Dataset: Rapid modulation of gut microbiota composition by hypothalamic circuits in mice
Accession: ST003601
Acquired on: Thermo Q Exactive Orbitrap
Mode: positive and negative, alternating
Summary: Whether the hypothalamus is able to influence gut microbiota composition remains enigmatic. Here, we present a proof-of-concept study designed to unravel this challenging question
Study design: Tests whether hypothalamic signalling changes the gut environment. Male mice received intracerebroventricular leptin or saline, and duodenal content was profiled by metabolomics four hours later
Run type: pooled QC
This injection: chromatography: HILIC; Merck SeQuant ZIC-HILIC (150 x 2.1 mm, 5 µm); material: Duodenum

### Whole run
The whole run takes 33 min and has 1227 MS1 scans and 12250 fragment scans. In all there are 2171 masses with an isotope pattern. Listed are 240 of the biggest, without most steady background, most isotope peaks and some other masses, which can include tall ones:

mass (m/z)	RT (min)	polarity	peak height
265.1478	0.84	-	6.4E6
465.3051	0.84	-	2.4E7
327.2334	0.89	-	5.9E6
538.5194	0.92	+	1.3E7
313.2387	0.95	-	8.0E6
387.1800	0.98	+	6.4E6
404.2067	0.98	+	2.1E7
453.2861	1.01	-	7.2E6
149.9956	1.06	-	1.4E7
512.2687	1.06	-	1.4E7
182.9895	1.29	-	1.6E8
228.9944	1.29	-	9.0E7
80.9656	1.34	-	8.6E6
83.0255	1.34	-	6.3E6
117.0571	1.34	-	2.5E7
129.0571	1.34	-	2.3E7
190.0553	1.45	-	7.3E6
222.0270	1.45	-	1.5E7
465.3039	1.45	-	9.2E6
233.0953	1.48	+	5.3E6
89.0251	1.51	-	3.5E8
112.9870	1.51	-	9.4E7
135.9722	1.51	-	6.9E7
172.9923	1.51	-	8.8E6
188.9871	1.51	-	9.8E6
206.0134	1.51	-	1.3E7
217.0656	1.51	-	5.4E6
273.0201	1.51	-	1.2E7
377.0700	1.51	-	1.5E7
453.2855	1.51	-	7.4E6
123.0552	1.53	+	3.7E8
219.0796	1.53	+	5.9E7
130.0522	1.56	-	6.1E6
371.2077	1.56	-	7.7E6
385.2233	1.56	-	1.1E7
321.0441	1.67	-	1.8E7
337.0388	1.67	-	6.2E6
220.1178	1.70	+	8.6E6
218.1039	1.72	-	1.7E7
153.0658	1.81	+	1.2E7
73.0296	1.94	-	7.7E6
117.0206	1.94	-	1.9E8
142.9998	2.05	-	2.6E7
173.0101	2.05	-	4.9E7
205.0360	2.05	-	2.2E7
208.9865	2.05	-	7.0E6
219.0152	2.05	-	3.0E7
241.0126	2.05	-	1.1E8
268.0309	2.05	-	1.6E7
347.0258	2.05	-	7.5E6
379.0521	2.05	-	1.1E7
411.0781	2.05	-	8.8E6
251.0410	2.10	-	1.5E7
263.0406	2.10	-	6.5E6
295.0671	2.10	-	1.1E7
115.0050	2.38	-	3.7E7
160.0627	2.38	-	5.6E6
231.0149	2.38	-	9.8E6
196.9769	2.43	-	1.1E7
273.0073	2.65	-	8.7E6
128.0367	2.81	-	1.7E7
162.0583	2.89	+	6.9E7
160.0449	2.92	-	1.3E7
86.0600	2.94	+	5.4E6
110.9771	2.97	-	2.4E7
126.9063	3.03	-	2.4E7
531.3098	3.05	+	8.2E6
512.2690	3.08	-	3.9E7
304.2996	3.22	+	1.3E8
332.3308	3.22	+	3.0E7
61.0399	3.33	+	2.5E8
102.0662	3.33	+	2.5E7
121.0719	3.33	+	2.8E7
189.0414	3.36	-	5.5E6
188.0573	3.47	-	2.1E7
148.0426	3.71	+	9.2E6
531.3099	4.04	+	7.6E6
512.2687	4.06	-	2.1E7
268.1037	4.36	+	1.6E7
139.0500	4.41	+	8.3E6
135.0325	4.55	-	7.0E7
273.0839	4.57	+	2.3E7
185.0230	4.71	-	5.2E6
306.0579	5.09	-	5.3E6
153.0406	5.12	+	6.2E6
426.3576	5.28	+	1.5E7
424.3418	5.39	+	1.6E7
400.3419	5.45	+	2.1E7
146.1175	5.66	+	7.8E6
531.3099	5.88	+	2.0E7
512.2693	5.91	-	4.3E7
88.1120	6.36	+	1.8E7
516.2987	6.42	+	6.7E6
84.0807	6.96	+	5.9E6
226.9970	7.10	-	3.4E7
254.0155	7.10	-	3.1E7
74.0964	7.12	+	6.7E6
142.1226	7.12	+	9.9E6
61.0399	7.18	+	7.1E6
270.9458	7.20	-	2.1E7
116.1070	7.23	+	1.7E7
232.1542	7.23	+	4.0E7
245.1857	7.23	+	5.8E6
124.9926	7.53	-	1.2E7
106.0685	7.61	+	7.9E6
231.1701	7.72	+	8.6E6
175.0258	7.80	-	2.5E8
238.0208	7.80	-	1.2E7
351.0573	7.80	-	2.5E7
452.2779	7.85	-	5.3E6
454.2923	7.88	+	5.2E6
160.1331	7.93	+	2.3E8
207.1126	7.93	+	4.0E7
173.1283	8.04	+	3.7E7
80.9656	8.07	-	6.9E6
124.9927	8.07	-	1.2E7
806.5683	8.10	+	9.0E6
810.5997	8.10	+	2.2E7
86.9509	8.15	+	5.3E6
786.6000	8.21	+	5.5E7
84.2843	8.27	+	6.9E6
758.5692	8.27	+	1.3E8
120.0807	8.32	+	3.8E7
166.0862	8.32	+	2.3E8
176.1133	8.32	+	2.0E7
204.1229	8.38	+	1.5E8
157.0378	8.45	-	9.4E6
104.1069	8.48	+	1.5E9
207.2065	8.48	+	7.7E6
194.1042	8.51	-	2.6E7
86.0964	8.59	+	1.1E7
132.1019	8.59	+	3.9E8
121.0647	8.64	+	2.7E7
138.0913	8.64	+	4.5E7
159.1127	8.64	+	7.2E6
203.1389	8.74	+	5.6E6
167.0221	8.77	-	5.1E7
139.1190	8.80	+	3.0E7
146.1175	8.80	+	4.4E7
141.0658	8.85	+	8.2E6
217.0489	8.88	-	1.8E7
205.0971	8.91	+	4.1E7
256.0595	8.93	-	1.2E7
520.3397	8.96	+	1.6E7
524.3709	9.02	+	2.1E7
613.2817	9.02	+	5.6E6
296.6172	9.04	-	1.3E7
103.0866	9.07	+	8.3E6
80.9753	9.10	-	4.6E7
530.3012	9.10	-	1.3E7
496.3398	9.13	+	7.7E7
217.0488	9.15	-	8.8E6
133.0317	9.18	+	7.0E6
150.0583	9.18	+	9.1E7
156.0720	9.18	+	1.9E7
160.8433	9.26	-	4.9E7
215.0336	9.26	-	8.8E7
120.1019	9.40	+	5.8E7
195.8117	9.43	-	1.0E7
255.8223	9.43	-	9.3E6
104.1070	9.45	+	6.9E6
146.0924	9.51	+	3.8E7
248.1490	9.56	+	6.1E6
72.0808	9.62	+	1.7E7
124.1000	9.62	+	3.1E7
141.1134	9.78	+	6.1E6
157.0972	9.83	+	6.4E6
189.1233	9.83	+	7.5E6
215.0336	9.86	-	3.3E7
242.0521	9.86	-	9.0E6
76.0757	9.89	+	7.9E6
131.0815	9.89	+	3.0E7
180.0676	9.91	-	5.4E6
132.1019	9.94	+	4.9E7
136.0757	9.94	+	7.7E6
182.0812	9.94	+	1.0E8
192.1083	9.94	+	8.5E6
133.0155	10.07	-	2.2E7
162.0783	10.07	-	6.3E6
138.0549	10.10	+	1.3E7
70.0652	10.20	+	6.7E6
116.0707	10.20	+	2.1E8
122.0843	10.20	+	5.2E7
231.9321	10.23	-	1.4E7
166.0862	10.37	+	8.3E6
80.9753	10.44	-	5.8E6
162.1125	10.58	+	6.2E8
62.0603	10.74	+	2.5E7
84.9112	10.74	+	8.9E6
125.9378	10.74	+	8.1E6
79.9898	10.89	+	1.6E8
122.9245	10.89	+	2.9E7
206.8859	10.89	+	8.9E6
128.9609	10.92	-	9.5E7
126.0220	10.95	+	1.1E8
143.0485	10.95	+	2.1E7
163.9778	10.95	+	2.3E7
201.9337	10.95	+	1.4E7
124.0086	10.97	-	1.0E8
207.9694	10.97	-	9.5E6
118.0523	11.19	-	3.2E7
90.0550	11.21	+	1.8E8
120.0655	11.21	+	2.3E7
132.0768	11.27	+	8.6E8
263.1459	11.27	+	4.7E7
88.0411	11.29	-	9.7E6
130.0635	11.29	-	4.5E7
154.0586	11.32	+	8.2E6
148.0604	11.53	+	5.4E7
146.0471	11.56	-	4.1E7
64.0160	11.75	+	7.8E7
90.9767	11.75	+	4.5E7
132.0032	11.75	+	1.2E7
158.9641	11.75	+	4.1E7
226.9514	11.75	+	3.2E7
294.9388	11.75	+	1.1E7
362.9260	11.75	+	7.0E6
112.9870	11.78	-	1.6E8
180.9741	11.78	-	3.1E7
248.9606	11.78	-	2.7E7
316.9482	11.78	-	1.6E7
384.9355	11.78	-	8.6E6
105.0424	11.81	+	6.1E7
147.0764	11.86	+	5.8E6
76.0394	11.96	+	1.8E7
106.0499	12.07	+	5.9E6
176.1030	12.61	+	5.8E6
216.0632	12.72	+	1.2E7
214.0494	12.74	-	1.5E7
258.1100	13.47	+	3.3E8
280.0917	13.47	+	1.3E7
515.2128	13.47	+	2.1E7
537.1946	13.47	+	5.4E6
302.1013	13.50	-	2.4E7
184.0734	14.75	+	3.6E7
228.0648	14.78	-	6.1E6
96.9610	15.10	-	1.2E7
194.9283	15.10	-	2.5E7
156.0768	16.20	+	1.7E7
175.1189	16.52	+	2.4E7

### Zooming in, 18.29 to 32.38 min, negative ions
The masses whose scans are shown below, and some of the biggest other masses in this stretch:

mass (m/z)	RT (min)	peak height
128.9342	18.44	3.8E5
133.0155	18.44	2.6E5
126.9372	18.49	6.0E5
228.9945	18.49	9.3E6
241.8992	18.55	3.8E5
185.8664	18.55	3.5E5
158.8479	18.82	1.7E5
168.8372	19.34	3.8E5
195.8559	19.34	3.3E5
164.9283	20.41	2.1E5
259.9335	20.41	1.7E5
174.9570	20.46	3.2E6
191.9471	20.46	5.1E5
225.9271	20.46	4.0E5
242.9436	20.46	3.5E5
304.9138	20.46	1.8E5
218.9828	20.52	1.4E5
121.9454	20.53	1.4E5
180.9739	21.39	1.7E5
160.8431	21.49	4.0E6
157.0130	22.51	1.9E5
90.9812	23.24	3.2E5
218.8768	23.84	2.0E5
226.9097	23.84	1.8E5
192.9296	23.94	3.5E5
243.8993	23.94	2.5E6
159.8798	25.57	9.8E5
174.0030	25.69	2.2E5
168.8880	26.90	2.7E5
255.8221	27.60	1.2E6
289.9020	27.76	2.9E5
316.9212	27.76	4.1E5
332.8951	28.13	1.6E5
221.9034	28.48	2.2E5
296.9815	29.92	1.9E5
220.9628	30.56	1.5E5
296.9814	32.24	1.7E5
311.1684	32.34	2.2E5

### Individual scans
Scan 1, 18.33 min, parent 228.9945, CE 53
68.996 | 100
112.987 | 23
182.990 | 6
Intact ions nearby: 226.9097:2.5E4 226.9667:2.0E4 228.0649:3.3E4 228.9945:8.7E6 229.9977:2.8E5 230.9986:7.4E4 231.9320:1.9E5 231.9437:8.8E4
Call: Tentative composition C4H3F6O4-. Estimated probability 0.84.
Peak formulas, by exact mass:
- 182.990 = C3HF6O2- loss of CH2O2
- 68.996 = CF3-

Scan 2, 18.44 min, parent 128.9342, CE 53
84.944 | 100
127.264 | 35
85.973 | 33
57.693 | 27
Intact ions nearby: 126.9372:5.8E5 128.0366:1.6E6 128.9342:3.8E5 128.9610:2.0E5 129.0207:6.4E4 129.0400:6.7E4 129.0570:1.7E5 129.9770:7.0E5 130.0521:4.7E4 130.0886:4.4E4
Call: Likely inorganic or metal-containing ion. This scan alone may not settle the call. Estimated probability 0.78. The spectrum may be mixed.

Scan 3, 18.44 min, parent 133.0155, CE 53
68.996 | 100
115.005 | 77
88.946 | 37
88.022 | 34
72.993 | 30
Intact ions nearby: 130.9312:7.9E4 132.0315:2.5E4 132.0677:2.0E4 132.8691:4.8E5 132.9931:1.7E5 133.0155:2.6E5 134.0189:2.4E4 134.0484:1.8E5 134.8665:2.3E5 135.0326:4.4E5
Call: Tentative composition C5HN4O-. This scan alone may not settle the call. The spectrum may be mixed.

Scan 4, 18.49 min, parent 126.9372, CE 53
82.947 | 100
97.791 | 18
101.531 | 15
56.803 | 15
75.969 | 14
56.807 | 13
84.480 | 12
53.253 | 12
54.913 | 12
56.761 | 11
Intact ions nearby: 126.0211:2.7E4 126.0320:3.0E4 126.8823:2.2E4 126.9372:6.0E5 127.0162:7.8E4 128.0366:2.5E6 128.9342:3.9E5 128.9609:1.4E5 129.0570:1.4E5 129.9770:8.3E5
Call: Likely inorganic or metal-containing ion. This scan alone may not settle the call. Estimated probability 0.78.

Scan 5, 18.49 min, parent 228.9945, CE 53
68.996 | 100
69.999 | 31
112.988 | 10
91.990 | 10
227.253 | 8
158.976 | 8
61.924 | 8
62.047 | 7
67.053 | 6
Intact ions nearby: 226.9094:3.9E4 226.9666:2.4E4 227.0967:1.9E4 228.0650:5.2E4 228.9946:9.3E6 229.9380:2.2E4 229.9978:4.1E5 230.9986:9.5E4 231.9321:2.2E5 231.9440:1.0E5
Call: Tentative composition C4H3F6O4-. This scan alone may not settle the call. Estimated probability 0.82.
Peak formulas, by exact mass:
- 68.996 = CF3-

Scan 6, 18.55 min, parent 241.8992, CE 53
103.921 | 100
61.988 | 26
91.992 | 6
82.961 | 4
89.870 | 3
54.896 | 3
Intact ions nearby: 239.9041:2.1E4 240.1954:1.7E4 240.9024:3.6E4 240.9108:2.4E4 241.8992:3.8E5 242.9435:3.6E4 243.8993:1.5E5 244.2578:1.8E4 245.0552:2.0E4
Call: Likely inorganic or metal-containing ion. This scan alone may not settle the call. Estimated probability 0.78.

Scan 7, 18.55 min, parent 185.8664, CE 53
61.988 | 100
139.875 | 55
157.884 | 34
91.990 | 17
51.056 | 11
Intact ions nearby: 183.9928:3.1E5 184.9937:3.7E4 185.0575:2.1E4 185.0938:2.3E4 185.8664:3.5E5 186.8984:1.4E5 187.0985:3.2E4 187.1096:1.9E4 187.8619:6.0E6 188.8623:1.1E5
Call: Likely inorganic or metal-containing ion. This scan alone may not settle the call. Estimated probability 0.78.

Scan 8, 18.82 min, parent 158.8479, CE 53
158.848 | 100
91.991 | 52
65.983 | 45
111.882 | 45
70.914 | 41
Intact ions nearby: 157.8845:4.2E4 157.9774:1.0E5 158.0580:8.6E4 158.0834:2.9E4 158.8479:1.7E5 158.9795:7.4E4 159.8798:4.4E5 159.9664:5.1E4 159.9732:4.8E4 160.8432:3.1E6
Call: Likely inorganic or metal-containing ion. Estimated probability 0.65.

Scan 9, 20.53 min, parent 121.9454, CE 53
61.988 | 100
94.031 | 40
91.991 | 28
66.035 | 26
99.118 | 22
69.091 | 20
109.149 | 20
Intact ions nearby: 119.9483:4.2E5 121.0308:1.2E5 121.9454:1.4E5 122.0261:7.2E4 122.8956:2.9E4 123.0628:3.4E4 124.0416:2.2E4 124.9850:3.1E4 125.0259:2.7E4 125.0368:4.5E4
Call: Formula: undetermined. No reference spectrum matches.

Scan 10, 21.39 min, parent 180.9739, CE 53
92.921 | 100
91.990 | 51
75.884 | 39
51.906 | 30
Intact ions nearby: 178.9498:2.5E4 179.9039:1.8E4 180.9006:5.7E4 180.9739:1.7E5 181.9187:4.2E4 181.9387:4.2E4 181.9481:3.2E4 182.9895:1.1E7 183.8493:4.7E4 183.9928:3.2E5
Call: Likely inorganic or metal-containing ion. Estimated probability 0.65.

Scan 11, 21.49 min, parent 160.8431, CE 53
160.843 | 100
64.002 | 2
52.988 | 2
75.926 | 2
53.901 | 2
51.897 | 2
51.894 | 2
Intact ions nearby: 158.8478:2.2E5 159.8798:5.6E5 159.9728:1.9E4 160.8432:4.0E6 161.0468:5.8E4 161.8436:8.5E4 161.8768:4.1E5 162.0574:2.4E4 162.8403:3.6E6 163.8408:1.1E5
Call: Likely inorganic or metal-containing ion. Estimated probability 0.65.

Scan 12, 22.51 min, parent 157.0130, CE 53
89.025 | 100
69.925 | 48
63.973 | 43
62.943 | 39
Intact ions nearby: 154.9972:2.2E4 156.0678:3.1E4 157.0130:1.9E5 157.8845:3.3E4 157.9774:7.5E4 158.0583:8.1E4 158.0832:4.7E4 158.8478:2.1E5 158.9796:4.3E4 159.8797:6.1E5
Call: Likely inorganic or metal-containing ion. Estimated probability 0.65.

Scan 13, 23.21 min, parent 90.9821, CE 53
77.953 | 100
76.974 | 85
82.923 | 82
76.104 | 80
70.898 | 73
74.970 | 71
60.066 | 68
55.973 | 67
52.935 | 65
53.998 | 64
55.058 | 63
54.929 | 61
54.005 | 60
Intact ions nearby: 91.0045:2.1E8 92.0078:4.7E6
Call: Likely inorganic or metal-containing ion. Estimated probability 0.65. The spectrum may be mixed.

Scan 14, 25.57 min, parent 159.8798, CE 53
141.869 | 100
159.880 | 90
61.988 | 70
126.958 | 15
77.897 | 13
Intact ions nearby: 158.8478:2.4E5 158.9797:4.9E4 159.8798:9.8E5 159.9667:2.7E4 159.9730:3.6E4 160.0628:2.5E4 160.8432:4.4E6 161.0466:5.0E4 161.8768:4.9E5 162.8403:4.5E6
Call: Likely inorganic or metal-containing ion. Estimated probability 0.65.

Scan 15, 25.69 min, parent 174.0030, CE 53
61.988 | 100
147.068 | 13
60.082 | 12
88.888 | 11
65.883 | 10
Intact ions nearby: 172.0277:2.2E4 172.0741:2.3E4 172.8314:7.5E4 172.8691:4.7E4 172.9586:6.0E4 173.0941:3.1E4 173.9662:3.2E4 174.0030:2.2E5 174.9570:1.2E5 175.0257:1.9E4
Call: Formula: undetermined. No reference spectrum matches.

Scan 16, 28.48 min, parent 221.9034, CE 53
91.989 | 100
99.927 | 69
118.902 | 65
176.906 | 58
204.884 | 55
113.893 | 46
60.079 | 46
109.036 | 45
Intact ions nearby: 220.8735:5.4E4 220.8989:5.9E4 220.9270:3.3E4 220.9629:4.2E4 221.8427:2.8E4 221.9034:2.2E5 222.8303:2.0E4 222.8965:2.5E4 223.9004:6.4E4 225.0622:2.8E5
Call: Likely inorganic or metal-containing ion. Estimated probability 0.65.

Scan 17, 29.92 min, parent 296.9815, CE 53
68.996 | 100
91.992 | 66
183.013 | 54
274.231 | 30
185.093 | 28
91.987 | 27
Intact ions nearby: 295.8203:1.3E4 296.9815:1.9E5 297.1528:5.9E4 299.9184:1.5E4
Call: The ion is C5H4F6NaO6-. Another ion of the same compound would help confirm this. Estimated probability 0.91.

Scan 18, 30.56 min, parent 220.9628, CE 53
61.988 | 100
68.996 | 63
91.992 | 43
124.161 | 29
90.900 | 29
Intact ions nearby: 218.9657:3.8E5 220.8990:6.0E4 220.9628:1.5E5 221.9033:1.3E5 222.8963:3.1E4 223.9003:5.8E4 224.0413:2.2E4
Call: Tentative composition C3H2ClF6O2-. The selected precursor is its M+2 isotope peak.

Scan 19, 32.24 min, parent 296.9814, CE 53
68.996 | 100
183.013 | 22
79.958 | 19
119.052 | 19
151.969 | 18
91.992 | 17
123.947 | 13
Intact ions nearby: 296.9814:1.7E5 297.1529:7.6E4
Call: The ion is C5H4F6NaO6-. Another ion of the same compound would help confirm this. Estimated probability 0.90.

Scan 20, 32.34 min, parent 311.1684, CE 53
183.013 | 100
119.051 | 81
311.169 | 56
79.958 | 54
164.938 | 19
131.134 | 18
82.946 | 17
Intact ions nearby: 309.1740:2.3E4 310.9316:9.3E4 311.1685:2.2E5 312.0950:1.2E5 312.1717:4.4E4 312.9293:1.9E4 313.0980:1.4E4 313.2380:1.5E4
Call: Ion C17H27O3S-, likely [M-H]- of C17H28O3S; structure open. Estimated probability 0.97.
Chance of each structure for C17H28O3S [M-H]-:
- C11-LAS, CCCCCCC(CCCC)c1ccc(S(=O)(=O)O)cc1 0.11
- 4-undecan-3-ylbenzenesulfonic acid, CCCCCCCCC(CC)c1ccc(S(=O)(=O)O)cc1 0.07
- 4-undecan-6-ylbenzenesulfonic acid, CCCCCC(CCCCC)c1ccc(S(=O)(=O)O)cc1 0.05
- 4-undecan-4-ylbenzenesulfonic acid, CCCCCCCC(CCC)c1ccc(S(=O)(=O)O)cc1 (in silico) 0.05
- other 0.72
Peak formulas, by exact mass:
- 311.169 = precursor
- 183.013 = C8H7O3S-

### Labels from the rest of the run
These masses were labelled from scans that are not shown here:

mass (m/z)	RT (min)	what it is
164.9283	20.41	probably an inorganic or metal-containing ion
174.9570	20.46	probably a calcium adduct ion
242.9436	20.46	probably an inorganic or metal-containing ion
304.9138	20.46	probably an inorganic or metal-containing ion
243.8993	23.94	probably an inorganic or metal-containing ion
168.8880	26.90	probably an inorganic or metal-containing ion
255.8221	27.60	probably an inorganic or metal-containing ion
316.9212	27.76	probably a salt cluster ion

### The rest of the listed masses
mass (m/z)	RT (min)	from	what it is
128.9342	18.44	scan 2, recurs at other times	probably an inorganic or metal-containing ion (perhaps background, or a peak's tail)
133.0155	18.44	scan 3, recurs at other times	tentatively C5HN4O- (the spectrum may be mixed) (perhaps background, or a peak's tail)
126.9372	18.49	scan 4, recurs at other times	probably an inorganic or metal-containing ion (perhaps background, or a peak's tail)
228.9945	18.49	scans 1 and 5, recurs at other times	tentatively C4H3F6O4- (perhaps background, or a peak's tail)
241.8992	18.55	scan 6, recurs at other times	probably an inorganic or metal-containing ion (perhaps background, or a peak's tail)
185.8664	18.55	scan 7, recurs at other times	probably an inorganic or metal-containing ion (perhaps background, or a peak's tail)
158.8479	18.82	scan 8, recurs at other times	probably an inorganic or metal-containing ion (perhaps background, or a peak's tail)
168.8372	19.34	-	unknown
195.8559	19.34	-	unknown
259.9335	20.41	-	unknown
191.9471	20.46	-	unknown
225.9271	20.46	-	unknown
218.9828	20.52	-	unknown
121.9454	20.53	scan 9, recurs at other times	unknown (perhaps background, or a peak's tail)
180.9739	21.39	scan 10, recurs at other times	probably an inorganic or metal-containing ion (perhaps background, or a peak's tail)
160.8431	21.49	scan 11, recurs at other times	probably an inorganic or metal-containing ion (perhaps background, or a peak's tail)
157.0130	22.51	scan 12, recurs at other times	probably an inorganic or metal-containing ion (perhaps background, or a peak's tail)
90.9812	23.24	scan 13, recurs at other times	probably an inorganic or metal-containing ion (perhaps background, or a peak's tail)
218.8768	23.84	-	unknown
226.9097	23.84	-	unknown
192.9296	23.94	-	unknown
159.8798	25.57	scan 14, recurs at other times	probably an inorganic or metal-containing ion (perhaps background, or a peak's tail)
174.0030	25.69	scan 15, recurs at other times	unknown (perhaps background, or a peak's tail)
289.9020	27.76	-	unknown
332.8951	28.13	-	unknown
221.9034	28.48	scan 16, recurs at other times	probably an inorganic or metal-containing ion (perhaps background, or a peak's tail)
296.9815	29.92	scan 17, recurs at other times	probably C5H4F6NaO6- (perhaps background, or a peak's tail)
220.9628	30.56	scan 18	perhaps an isotope peak of C3H2ClF6O2-
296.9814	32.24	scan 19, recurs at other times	probably C5H4F6NaO6- (perhaps background, or a peak's tail)
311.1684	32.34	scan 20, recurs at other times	probably C17H28O3S [M-H]- (perhaps background, or a peak's tail)